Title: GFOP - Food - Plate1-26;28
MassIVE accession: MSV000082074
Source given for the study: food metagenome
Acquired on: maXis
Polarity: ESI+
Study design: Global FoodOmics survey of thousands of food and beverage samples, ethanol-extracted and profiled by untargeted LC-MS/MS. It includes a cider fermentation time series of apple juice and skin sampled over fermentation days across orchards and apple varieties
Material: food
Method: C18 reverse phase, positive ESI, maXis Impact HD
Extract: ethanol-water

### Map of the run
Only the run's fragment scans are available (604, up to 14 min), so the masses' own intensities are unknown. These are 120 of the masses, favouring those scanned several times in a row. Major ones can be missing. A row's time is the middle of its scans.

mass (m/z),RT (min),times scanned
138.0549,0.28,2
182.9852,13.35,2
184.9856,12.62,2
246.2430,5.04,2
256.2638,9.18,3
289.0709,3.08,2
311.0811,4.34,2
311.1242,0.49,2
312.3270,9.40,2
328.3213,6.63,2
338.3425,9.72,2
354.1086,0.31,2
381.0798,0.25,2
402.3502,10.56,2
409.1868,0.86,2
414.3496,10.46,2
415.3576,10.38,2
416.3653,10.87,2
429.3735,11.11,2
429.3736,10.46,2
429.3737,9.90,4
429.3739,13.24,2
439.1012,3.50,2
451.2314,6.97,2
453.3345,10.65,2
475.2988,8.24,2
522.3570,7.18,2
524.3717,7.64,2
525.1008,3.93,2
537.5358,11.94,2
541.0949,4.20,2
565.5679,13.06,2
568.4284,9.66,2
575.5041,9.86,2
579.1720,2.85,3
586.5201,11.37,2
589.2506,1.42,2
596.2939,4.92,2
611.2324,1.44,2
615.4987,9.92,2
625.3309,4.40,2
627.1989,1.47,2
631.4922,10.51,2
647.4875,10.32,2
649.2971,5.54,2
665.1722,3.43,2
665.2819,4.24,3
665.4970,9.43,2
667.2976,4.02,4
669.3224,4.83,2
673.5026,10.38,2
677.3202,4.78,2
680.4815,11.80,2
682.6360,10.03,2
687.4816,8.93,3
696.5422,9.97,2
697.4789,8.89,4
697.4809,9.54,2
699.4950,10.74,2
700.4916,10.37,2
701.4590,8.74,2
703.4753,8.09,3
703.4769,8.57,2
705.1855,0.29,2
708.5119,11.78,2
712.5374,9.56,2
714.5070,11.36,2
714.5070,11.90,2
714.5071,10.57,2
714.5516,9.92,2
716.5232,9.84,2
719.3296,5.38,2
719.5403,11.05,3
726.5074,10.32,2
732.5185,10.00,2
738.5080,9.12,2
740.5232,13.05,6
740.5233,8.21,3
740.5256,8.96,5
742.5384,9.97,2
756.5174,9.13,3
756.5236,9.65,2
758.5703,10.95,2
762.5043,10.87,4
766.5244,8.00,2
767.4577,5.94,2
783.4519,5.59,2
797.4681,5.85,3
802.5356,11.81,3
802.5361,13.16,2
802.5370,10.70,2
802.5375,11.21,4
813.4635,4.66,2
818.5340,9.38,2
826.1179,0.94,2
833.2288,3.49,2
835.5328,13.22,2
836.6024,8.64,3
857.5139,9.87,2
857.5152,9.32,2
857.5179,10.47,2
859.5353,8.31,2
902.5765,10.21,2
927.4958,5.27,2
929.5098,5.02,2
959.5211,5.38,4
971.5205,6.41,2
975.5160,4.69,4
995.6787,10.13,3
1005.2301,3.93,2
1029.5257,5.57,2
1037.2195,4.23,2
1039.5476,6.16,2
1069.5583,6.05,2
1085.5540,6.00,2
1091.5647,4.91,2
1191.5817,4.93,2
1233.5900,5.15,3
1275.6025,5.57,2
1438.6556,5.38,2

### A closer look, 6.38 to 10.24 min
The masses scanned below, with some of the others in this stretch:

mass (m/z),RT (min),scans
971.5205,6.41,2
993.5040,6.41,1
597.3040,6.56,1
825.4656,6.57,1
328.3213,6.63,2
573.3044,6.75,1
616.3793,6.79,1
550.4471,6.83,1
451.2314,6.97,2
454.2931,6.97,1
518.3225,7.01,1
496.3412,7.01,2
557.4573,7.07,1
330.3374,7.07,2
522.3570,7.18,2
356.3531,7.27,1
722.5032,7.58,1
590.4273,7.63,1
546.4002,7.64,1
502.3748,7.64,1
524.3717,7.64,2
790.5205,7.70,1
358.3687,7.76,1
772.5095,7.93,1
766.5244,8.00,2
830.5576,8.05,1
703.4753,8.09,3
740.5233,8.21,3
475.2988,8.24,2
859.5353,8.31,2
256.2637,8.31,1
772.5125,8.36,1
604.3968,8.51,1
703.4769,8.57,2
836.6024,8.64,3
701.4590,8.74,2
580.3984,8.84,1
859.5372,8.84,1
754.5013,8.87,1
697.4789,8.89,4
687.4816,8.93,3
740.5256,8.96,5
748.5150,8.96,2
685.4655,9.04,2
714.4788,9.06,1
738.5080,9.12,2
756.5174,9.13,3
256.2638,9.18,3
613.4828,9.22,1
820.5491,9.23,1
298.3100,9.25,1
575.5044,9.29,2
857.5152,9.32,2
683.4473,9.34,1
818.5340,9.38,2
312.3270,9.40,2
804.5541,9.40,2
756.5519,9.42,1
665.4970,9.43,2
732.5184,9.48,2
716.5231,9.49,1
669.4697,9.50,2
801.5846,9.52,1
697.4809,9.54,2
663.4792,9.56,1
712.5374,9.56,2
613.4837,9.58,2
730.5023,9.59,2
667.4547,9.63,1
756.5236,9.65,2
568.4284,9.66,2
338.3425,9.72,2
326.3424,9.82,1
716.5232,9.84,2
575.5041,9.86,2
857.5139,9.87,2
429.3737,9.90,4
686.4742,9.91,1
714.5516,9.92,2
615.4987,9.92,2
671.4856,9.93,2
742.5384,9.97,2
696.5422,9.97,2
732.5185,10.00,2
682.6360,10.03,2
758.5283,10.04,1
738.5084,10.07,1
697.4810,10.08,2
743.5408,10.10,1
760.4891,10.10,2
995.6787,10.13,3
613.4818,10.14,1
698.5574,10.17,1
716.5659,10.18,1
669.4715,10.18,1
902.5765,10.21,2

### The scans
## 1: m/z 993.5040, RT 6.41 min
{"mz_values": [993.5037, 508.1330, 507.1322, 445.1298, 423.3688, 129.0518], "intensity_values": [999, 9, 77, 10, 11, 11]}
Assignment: Ion formula probably C49H78NaO19+. Estimated probability 0.81.
Peaks: 129.0518 C4H10NaO3+; 993.5037 C49H78NaO19+ precursor

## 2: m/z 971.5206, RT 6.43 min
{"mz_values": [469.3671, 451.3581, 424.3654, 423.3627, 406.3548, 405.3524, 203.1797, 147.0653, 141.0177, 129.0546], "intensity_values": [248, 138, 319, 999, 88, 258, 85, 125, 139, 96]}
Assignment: Likely formula C49H78O19 ([M+H]+, ion C49H79O19+). Estimated probability 0.95.
Peaks: 129.0546 C6H9O3+; 141.0177 C6H5O4+; 147.0653 C6H11O4+; 203.1797 C15H23+; 405.3524 C30H45+; 423.3627 C30H47O+; 451.3581 C31H47O2+; 469.3671 C31H49O3+

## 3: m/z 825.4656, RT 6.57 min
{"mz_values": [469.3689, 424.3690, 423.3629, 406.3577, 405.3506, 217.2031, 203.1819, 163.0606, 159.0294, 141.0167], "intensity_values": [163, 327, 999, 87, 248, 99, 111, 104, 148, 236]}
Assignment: Likely formula C43H68O15 ([M+H]+, ion C43H69O15+). Estimated probability 0.75.
Peaks: 159.0294 C6H7O5+; 163.0606 C6H11O5+; 405.3506 C30H45+; 423.3629 C30H47O+; 469.3689 C31H49O3+

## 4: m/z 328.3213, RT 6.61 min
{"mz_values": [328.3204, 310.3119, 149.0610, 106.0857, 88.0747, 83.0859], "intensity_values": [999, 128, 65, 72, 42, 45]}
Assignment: Composition C20H42NO2+; not identified further. Estimated probability 1.00.
Chance of each structure for C20H41NO2 [M+H]+: N,N-Dimethylsphingosine, CCCCCCCCCCCCCC=CC(O)C(CO)N(C)C (0.25); 6-(tetradecylamino)hexanoic acid, CCCCCCCCCCCCCCNCCCCCC(=O)O (0.10); NAE 18:0, CCCCCCCCCCCCCCCCCC(=O)NCCO (0.07); none of these (0.58)
Peaks: 83.0859 C6H11+; 106.0857 C4H12NO2+; 310.3119 C20H40NO+ loss of H2O; 328.3204 C20H42NO2+ precursor

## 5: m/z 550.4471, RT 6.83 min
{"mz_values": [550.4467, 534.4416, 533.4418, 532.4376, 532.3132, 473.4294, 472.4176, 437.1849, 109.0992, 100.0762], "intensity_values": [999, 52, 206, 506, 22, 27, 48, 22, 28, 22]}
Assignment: Ion formula probably C33H60NO5+. Estimated probability 0.82.
Peaks: 100.0762 C5H10NO+; 532.4376 C33H58NO4+ loss of H2O; 550.4467 C33H60NO5+ precursor

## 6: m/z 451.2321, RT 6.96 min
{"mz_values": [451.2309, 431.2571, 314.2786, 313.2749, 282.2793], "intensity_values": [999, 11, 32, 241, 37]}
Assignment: Ion formula probably C22H36NaO8+. Another ion of the same compound would help confirm this.

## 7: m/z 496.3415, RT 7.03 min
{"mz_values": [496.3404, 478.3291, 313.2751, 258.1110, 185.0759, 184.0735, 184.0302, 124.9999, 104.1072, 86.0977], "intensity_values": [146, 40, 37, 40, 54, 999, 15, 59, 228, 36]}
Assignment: Level 3: LPC 16:0 | C24H50NO7P | [M+H]+.
Peaks: 104.1072 C5H14NO+; 124.9999 C2H6O4P+; 184.0735 C5H15NO4P+; 478.3291 C24H49NO6P+ loss of H2O; 496.3404 C24H51NO7P+ precursor

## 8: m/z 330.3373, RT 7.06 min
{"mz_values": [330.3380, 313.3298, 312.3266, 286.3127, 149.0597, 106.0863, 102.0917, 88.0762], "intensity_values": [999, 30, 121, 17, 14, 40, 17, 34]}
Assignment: Composition C20H44NO2+; not identified further. Estimated probability 1.00. Class: Fatty Acyls.
Peaks: 312.3266 C20H42NO+ loss of H2O; 330.3380 C20H44NO2+ precursor

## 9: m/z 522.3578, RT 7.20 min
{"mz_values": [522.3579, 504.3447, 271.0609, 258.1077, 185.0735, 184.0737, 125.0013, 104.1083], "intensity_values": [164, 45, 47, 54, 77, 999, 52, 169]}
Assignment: Level 3: LPC 18:1 | C26H52NO7P | [M+H]+. The chain is known only by its carbons and double bonds.
Peaks: 184.0737 C5H15NO4P+; 504.3447 C26H51NO6P+ loss of H2O; 522.3579 C26H53NO7P+ precursor

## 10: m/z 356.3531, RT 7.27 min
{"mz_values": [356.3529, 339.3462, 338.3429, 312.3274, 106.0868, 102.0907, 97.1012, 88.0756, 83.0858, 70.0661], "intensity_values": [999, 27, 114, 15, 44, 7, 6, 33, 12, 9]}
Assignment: Tentatively n-oleyldiethanolamine, CCCCCCCCC=CCCCCCCCCN(CCO)CCO or a related isomer (C22H45NO2, [M+H]+). Estimated probability 0.55.
Peaks: 70.0661 C4H8N+; 83.0858 C6H11+; 88.0756 C4H10NO+; 97.1012 C7H13+; 102.0907 C5H12NO+; 106.0868 C4H12NO2+; 312.3274 C20H42NO+ loss of C2H4O; 338.3429 C22H44NO+ loss of H2O; 356.3529 C22H46NO2+ precursor

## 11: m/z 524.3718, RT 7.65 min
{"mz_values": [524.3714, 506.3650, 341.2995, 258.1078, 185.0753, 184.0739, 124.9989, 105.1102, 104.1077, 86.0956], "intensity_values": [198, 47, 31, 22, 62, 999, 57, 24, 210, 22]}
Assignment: Fragments are those of a lysophosphatidylcholine. Mass fits LPC 18:0, C26H54NO7P, as [M+H]+. The spectrum gives chain length, not branching or attachment site.
Peaks: 104.1077 C5H14NO+; 124.9989 C2H6O4P+; 184.0739 C5H15NO4P+; 524.3714 C26H55NO7P+ precursor

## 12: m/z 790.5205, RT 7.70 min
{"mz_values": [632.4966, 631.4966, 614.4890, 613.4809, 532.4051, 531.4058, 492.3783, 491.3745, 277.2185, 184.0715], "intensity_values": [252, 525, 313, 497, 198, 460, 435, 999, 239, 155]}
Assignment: Precursor loses C6H8O6 to 614.4890. Formula: undetermined. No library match.

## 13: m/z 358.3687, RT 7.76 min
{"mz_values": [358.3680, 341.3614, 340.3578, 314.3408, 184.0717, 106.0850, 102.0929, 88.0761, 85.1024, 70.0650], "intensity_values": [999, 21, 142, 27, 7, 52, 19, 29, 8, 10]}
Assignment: Composition C22H48NO2+; not identified further. Estimated probability 1.00.
Peaks: 314.3408 C20H44NO+ loss of C2H4O; 340.3578 C22H46NO+ loss of H2O; 358.3680 C22H48NO2+ precursor

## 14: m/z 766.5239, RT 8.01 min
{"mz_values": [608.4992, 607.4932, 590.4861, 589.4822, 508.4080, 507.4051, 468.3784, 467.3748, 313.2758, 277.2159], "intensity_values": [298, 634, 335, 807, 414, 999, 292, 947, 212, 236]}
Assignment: Tentatively the lipid PE 34:1;O3 (C39H76NO11P, [M+H]+). Estimated probability 0.58.
Peaks: 277.2159 C18H29O2+; 313.2758 C22H35N+•; 467.3748 C28H51O5+; 507.4051 C31H55O5+; 589.4822 C37H65O5+; 607.4932 C37H67O6+

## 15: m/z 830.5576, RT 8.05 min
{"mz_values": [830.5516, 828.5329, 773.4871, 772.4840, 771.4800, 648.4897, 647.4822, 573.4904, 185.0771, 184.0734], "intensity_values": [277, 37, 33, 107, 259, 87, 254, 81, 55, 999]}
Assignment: Ion formula probably C42H82NNaO11P+. Estimated probability 0.81.
Peaks: 573.4904 C37H65O4+; 647.4822 C39H68O5P+; 771.4800 C39H73NaO11P+ loss of C3H9N; 830.5516 C42H82NNaO11P+ precursor

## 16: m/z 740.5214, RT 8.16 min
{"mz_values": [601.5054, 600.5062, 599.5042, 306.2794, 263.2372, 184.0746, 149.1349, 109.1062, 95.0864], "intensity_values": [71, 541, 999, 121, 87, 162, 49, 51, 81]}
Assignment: Composition C41H75NO8P+; not identified further. Estimated probability 1.00. Class: Glycerophospholipids.
Peaks: 95.0864 C7H11+; 263.2372 C18H31O+; 306.2794 C20H36NO+; 599.5042 C39H67O4+

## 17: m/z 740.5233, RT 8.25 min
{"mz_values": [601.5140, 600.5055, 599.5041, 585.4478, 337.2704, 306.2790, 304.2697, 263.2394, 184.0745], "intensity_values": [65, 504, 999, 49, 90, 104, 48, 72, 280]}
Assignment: Composition C41H75NO8P+; not identified further. Estimated probability 1.00.
Peaks: 306.2790 C20H36NO+; 585.4478 C30H66O8P+; 599.5041 C39H67O4+

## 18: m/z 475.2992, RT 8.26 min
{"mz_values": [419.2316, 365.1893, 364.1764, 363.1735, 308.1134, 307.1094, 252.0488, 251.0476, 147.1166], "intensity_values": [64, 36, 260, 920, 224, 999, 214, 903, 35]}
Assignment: Likely formula C28H43O4P ([M+H]+, ion C28H44O4P+). Estimated probability 0.90. Class: Organic phosphoric acids and derivatives.
Peaks: 251.0476 C12H12O4P+; 307.1094 C16H20O4P+; 363.1735 C20H28O4P+

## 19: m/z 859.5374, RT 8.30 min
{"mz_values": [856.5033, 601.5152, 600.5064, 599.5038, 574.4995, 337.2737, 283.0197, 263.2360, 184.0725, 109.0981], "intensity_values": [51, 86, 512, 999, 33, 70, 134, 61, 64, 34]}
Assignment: Tentatively the lipid PI 36:4 (C45H79O13P, [M+H]+). Estimated probability 0.59.
Peaks: 263.2360 C18H31O+; 337.2737 C21H37O3+; 599.5038 C39H67O4+

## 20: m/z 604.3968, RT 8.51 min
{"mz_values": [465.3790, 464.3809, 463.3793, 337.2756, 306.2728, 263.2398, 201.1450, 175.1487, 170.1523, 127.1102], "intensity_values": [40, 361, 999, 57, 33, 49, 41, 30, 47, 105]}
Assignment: Lipid: PE 26:2 (C31H58NO8P, [M+H]+).
Peaks: 463.3793 C29H51O4+

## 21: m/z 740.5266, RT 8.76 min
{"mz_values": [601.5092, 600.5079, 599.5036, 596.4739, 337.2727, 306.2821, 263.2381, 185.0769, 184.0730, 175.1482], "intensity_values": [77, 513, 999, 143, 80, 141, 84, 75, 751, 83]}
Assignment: Composition C41H75NO8P+; not identified further. Estimated probability 1.00.
Peaks: 175.1482 C13H19+; 184.0730 C5H15NO4P+; 263.2381 C18H31O+; 337.2727 C21H37O3+; 599.5036 C39H67O4+

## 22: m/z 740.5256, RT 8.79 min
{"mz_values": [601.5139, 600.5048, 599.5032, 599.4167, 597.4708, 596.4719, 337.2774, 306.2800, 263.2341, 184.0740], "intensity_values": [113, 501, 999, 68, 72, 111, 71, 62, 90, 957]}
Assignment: Composition C41H75NO8P+; not identified further. Estimated probability 1.00.
Peaks: 184.0740 C5H15NO4P+; 306.2800 C20H36NO+; 599.5032 C39H67O4+

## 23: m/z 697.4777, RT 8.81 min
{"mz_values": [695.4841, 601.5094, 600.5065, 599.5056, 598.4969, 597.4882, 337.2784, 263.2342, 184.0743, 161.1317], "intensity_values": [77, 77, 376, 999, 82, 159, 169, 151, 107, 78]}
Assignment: Likely formula C39H69O8P ([M+H]+, ion C39H70O8P+). Estimated probability 0.95.
Peaks: 161.1317 C12H17+; 597.4882 C39H65O4+; 599.5056 C39H67O4+ loss of H3PO4

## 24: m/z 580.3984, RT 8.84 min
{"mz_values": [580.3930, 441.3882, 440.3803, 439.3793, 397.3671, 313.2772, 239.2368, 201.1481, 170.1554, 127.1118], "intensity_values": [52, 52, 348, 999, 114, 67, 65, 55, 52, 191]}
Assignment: Fragments are those of a phosphatidylethanolamine. Mass fits PE 24:0, C29H58NO8P, as [M+H]+.
Peaks: 127.1118 C8H15O+; 201.1481 C11H21O3+; 239.2368 C16H31O+; 397.3671 C25H49O3+; 439.3793 C27H51O4+; 580.3930 C29H59NO8P+ precursor

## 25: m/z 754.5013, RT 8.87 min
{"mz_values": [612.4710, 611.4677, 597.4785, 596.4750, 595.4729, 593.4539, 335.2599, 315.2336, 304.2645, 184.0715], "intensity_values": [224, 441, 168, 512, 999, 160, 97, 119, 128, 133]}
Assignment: Ion formula probably C41H73NO9P+. This scan alone may not settle the call. Estimated probability 0.85.
Peaks: 304.2645 C20H34NO+; 315.2336 C21H31O2+

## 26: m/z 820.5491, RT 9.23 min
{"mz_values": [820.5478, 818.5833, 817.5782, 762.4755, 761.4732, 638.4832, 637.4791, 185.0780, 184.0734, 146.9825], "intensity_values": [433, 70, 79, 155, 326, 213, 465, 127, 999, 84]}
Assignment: Composition C44H80NNaO9P+; not identified further. Estimated probability 0.94.
Peaks: 146.9825 C2H5NaO4P+; 761.4732 C41H71NaO9P+ loss of C3H9N; 820.5478 C44H80NNaO9P+ precursor

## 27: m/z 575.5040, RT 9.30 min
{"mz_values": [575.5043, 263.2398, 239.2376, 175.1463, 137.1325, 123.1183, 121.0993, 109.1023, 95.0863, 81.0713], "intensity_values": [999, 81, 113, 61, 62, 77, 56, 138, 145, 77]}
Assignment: Ion formula probably C37H67O4+. The call may need more than this one scan.

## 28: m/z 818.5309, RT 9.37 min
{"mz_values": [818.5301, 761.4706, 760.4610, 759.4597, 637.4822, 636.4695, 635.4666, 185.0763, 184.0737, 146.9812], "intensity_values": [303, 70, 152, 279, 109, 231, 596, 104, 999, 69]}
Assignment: Ion formula probably C44H78NNaO9P+. Estimated probability 0.83.
Peaks: 146.9812 C2H5NaO4P+; 759.4597 C41H69NaO9P+ loss of C3H9N; 761.4706 C41H71NaO9P+ loss of C3H7N; 818.5301 C44H78NNaO9P+ precursor

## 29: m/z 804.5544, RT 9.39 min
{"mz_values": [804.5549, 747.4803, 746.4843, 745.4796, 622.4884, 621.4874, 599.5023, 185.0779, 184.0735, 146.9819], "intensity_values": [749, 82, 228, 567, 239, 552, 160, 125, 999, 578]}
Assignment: Composition C44H80NNaO8P+; not identified further. Estimated probability 0.98.
Peaks: 146.9819 C2H5NaO4P+; 745.4796 C41H71NaO8P+ loss of C3H9N; 804.5549 C44H80NNaO8P+ precursor

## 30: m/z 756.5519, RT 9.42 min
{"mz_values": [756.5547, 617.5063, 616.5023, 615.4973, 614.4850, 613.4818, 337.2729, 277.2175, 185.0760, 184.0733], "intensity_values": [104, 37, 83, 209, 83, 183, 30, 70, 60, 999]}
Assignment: Lipid: PC 34:3 (C42H78NO8P, [M+H]+).
Peaks: 184.0733 C5H15NO4P+; 277.2175 C18H29O2+; 615.4973 C39H67O5+; 756.5547 C42H79NO8P+ precursor

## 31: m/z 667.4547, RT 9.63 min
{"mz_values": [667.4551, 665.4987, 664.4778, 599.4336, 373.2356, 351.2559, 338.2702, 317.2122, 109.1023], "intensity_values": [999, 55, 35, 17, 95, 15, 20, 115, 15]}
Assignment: Likely formula C39H64O7 ([M+Na]+, ion C39H64NaO7+). Estimated probability 0.92.
Chance of each structure for C39H64O7 [M+Na]+: DG(9D3/9D3/0:0), CCCc1oc(CCCCCCCCC(=O)OCC(CO)OC(=O)CCCCCCCCc2oc(CCC)c(C)c2C)c(C)c1C (0.44); CCCCCCc1ccc(CCCCCCCC(=O)OCC(O)COC(=O)CCCCCCCc2ccc(CCCCCC)o2)o1 (0.07); CCCc1oc(CCCCCCCCC(=O)OCC(O)COC(=O)CCCCCCCCc2oc(CCC)c(C)c2C)c(C)c1C (in silico) (0.05); none of these (0.44)
Peaks: 317.2122 C20H29O3+; 599.4336 C37H59O6+ loss of C2H5NaO; 667.4551 C39H64NaO7+ precursor

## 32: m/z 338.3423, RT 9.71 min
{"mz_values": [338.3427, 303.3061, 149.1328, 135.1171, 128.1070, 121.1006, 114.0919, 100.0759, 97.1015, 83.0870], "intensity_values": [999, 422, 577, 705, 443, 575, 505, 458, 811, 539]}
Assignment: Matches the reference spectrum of FA 22:1 amide: C22H43NO, ion [M+H]+.
Peaks: 97.1015 C7H13+; 100.0759 C5H10NO+; 114.0919 C6H12NO+; 121.1006 C9H13+; 128.1070 C7H14NO+; 135.1171 C10H15+; 149.1328 C11H17+; 303.3061 C22H39+ loss of H2O + NH3; 338.3427 C22H44NO+ precursor

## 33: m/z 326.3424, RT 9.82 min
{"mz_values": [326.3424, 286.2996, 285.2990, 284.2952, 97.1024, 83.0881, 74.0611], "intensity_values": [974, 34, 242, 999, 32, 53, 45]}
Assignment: Likely formula C21H43NO ([M+H]+, ion C21H44NO+). Estimated probability 0.97. Class: Fatty Acyls.
Chance of each structure for C21H43NO [M+H]+: N-propan-2-yloctadecanamide, CCCCCCCCCCCCCCCCCC(=O)NC(C)C (0.33); 16-methyl-N-propan-2-ylheptadecanamide, CC(C)CCCCCCCCCCCCCCC(=O)NC(C)C (0.03); none of these (0.64)
Peaks: 284.2952 C18H38NO+ loss of C3H6; 326.3424 C21H44NO+ precursor

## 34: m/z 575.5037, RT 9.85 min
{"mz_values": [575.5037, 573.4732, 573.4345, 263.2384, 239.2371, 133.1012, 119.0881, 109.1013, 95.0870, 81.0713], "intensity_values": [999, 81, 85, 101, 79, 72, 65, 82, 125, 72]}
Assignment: Ion formula probably C37H67O4+. This scan alone may not settle the call.

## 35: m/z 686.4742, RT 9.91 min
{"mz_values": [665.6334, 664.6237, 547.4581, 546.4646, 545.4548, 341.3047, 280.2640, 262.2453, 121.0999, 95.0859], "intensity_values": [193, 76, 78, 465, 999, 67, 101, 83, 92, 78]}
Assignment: Ion formula probably C37H69NO8P+. Estimated probability 0.87.
Peaks: 95.0859 C7H11+; 280.2640 C18H34NO+; 341.3047 C21H41O3+; 545.4548 C35H61O4+; 546.4646 C31H65NO4P+

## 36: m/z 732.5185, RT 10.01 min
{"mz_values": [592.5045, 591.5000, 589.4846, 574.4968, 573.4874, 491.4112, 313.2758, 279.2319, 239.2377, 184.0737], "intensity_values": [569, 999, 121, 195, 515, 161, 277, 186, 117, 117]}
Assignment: Composition C39H75NO9P+; not identified further. Estimated probability 0.97. Class: Glycerophospholipids.
Peaks: 184.0737 C5H15NO4P+; 239.2377 C16H31O+; 279.2319 C18H31O2+; 313.2758 C22H35N+•; 491.4112 C31H55O4+; 573.4874 C37H65O4+; 574.4968 C33H69NO4P+; 589.4846 C37H65O5+; 591.5000 C37H67O5+; 592.5045 C33H71NO5P+

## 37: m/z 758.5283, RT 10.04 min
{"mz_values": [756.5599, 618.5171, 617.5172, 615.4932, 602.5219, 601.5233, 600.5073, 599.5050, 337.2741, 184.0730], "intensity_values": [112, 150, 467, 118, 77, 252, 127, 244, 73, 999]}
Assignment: Ion formula probably C41H77NO9P+. Estimated probability 0.86.
Peaks: 184.0730 C5H15NO4P+; 337.2741 C21H37O3+; 599.5050 C39H67O4+; 615.4932 C39H68O3P+; 617.5172 C39H69O5+

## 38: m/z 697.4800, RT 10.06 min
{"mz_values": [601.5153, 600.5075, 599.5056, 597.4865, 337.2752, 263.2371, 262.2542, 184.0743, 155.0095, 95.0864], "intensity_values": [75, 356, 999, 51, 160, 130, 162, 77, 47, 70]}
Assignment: Likely formula C39H69O8P ([M+H]+, ion C39H70O8P+). Estimated probability 0.92. Class: Glycerophospholipids.
Peaks: 95.0864 C7H11+; 155.0095 C3H8O5P+; 263.2371 C18H31O+; 337.2752 C21H37O3+; 597.4865 C39H65O4+; 599.5056 C39H67O4+ loss of H3PO4

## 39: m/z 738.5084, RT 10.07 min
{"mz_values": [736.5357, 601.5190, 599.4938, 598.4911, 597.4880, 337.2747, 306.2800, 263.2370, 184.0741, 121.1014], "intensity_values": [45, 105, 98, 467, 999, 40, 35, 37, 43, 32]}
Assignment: phosphatidylethanolamine; PE 36:5; C41H72NO8P; [M+H]+. Sum composition; the individual chains are not resolved.
Peaks: 337.2747 C21H37O3+; 597.4880 C39H65O4+; 601.5190 C39H69O4+

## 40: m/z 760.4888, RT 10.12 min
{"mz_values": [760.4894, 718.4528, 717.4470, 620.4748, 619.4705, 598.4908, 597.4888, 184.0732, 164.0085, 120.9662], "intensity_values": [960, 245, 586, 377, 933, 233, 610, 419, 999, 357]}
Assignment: Comes out with scan 39, and together they fit one molecule, C41H72NO8P, as [M+H]+ there and [M+Na]+ here. So this ion is probably C41H72NNaO8P+.
Peaks: 164.0085 C2H8NNaO4P+; 597.4888 C39H65O4+; 717.4470 C39H67NaO8P+ loss of C2H5N; 760.4894 C41H72NNaO8P+ precursor

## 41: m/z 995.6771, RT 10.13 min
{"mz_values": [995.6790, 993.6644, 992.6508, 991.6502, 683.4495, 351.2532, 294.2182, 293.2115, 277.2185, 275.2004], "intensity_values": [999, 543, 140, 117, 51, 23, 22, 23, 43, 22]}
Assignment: Ion formula probably C54H100KO13+. Another ion of the same compound would help confirm this.

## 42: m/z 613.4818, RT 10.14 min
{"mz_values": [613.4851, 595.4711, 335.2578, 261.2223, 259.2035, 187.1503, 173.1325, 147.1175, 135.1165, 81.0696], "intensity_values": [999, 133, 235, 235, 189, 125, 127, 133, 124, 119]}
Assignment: Likely formula C39H64O5 ([M+H]+, ion C39H65O5+). Estimated probability 0.94.
Peaks: 81.0696 C6H9+; 135.1165 C10H15+; 147.1175 C11H15+; 173.1325 C13H17+; 261.2223 C18H29O+; 335.2578 C21H35O3+; 595.4711 C39H63O4+ loss of H2O; 613.4851 C39H65O5+ precursor

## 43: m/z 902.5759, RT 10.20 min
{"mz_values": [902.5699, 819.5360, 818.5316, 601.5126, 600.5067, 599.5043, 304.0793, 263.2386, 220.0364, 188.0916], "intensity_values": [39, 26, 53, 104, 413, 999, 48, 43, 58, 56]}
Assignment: Composition C47H85NO13P+; not identified further. Estimated probability 0.98.
Peaks: 188.0916 C8H14NO4+; 220.0364 C7H11NO5P+; 304.0793 C8H19NO9P+; 599.5043 C39H67O4+; 818.5316 C46H77NO9P+; 902.5699 C47H85NO13P+ precursor

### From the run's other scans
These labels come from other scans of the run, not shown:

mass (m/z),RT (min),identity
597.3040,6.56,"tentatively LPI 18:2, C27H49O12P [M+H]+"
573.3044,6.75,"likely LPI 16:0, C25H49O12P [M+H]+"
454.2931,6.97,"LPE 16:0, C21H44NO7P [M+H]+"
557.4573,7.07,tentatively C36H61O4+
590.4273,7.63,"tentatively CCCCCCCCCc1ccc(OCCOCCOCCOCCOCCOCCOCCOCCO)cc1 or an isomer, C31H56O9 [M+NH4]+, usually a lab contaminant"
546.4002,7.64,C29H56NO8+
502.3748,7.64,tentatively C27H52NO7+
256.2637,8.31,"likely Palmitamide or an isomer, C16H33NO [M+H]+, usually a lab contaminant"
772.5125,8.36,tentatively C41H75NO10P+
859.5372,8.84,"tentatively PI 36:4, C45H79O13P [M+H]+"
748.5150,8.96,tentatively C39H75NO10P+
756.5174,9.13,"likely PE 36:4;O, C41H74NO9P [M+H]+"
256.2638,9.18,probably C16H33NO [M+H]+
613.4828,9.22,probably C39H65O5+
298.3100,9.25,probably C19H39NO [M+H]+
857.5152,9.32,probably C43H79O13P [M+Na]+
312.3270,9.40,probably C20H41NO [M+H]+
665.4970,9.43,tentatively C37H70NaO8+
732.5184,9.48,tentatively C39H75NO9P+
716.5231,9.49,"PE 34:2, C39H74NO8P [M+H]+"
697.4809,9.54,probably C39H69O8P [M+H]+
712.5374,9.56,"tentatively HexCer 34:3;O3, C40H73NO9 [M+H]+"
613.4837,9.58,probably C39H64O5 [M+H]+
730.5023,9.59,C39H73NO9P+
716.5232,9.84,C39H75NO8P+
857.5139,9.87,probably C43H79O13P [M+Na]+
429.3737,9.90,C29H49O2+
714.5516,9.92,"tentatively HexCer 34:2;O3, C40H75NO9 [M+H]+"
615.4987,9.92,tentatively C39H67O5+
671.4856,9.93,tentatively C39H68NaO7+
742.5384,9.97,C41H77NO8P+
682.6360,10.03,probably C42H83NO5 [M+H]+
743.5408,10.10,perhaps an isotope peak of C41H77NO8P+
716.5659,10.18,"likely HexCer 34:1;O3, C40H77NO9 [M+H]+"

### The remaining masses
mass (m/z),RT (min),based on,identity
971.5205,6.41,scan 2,probably C49H78O19 [M+H]+
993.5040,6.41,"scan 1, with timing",probably [M+Na]+ of the molecule that gives 971.5205 (C49H78O19)
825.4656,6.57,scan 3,probably C43H68O15 [M+H]+
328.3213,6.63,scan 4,C20H42NO2+
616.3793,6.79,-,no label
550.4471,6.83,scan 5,tentatively C33H60NO5+
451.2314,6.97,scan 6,tentatively C22H36NaO8+
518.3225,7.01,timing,probably [M+Na]+ of the molecule that gives 496.3412 (LPC 16:0)
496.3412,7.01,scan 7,"LPC 16:0, C24H50NO7P [M+H]+"
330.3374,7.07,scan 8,C20H44NO2+
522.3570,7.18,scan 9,"LPC 18:1, C26H52NO7P [M+H]+"
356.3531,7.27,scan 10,"tentatively n-oleyldiethanolamine or an isomer, C22H45NO2 [M+H]+, usually a lab contaminant"
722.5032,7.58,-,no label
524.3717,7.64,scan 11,"LPC 18:0, C26H54NO7P [M+H]+"
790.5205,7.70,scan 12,no label
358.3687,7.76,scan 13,C22H48NO2+
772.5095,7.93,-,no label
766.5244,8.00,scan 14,"tentatively PE 34:1;O3, C39H76NO11P [M+H]+"
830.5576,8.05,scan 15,tentatively C42H82NNaO11P+
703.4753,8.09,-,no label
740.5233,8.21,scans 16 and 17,C41H75NO8P+
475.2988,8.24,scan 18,probably C28H43O4P [M+H]+
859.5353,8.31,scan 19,"tentatively PI 36:4, C45H79O13P [M+H]+"
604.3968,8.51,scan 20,"PE 26:2, C31H58NO8P [M+H]+"
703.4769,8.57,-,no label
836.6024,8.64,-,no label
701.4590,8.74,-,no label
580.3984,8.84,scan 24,"PE 24:0, C29H58NO8P [M+H]+"
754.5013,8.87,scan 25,tentatively C41H73NO9P+
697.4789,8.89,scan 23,probably C39H69O8P [M+H]+
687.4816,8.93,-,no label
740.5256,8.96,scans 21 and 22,C41H75NO8P+
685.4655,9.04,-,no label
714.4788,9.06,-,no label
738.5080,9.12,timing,probably [M+H-H2O]+ of the molecule that gives 756.5174 (likely PE 36:4;O)
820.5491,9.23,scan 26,C44H80NNaO9P+
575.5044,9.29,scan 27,tentatively C37H67O4+
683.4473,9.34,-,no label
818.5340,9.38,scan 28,tentatively C44H78NNaO9P+
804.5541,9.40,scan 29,C44H80NNaO8P+
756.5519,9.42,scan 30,"PC 34:3, C42H78NO8P [M+H]+"
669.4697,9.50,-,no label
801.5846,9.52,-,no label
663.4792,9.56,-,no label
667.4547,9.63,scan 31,probably C39H64O7 [M+Na]+
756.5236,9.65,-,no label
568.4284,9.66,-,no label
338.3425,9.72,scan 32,"putatively FA 22:1 amide, C22H43NO [M+H]+, usually a lab contaminant"
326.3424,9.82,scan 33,probably C21H43NO [M+H]+
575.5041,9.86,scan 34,tentatively C37H67O4+
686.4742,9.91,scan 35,tentatively C37H69NO8P+
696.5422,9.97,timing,probably [M+H-H2O]+ of the molecule that gives 714.5516 (tentatively HexCer 34:2;O3)
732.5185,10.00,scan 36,C39H75NO9P+
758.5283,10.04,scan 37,tentatively C41H77NO9P+
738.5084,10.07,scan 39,"PE 36:5, C41H72NO8P [M+H]+"
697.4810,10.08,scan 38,probably C39H69O8P [M+H]+
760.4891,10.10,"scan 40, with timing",probably [M+Na]+ of the molecule that gives 738.5084 (PE 36:5)
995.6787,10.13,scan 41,tentatively C54H100KO13+
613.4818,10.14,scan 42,probably C39H64O5 [M+H]+
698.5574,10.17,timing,probably [M+H-H2O]+ of the molecule that gives 716.5659 (likely HexCer 34:1;O3)
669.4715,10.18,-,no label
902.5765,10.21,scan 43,C47H85NO13P+

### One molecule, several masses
- At 6.41 min, 2 masses probably come from one molecule, C49H78O19: 971.5205 [M+H]+ and 993.5040 [M+Na]+.
- At 7.01 min, 2 masses probably come from one molecule, LPC 16:0 (C24H50NO7P): 496.3412 [M+H]+ and 518.3225 [M+Na]+.
- At 9.13 min, 2 masses probably come from one molecule, likely PE 36:4;O (C41H74NO9P): 756.5174 [M+H]+ and 738.5080 [M+H-H2O]+.
- At 9.92 min, 2 masses probably come from one molecule, tentatively HexCer 34:2;O3 (C40H75NO9): 714.5516 [M+H]+ and 696.5422 [M+H-H2O]+.
- At 10.07 min, 2 masses probably come from one molecule, PE 36:5 (C41H72NO8P): 738.5084 [M+H]+ and 760.4891 [M+Na]+.
- At 10.18 min, 2 masses probably come from one molecule, likely HexCer 34:1;O3 (C40H77NO9): 716.5659 [M+H]+ and 698.5574 [M+H-H2O]+.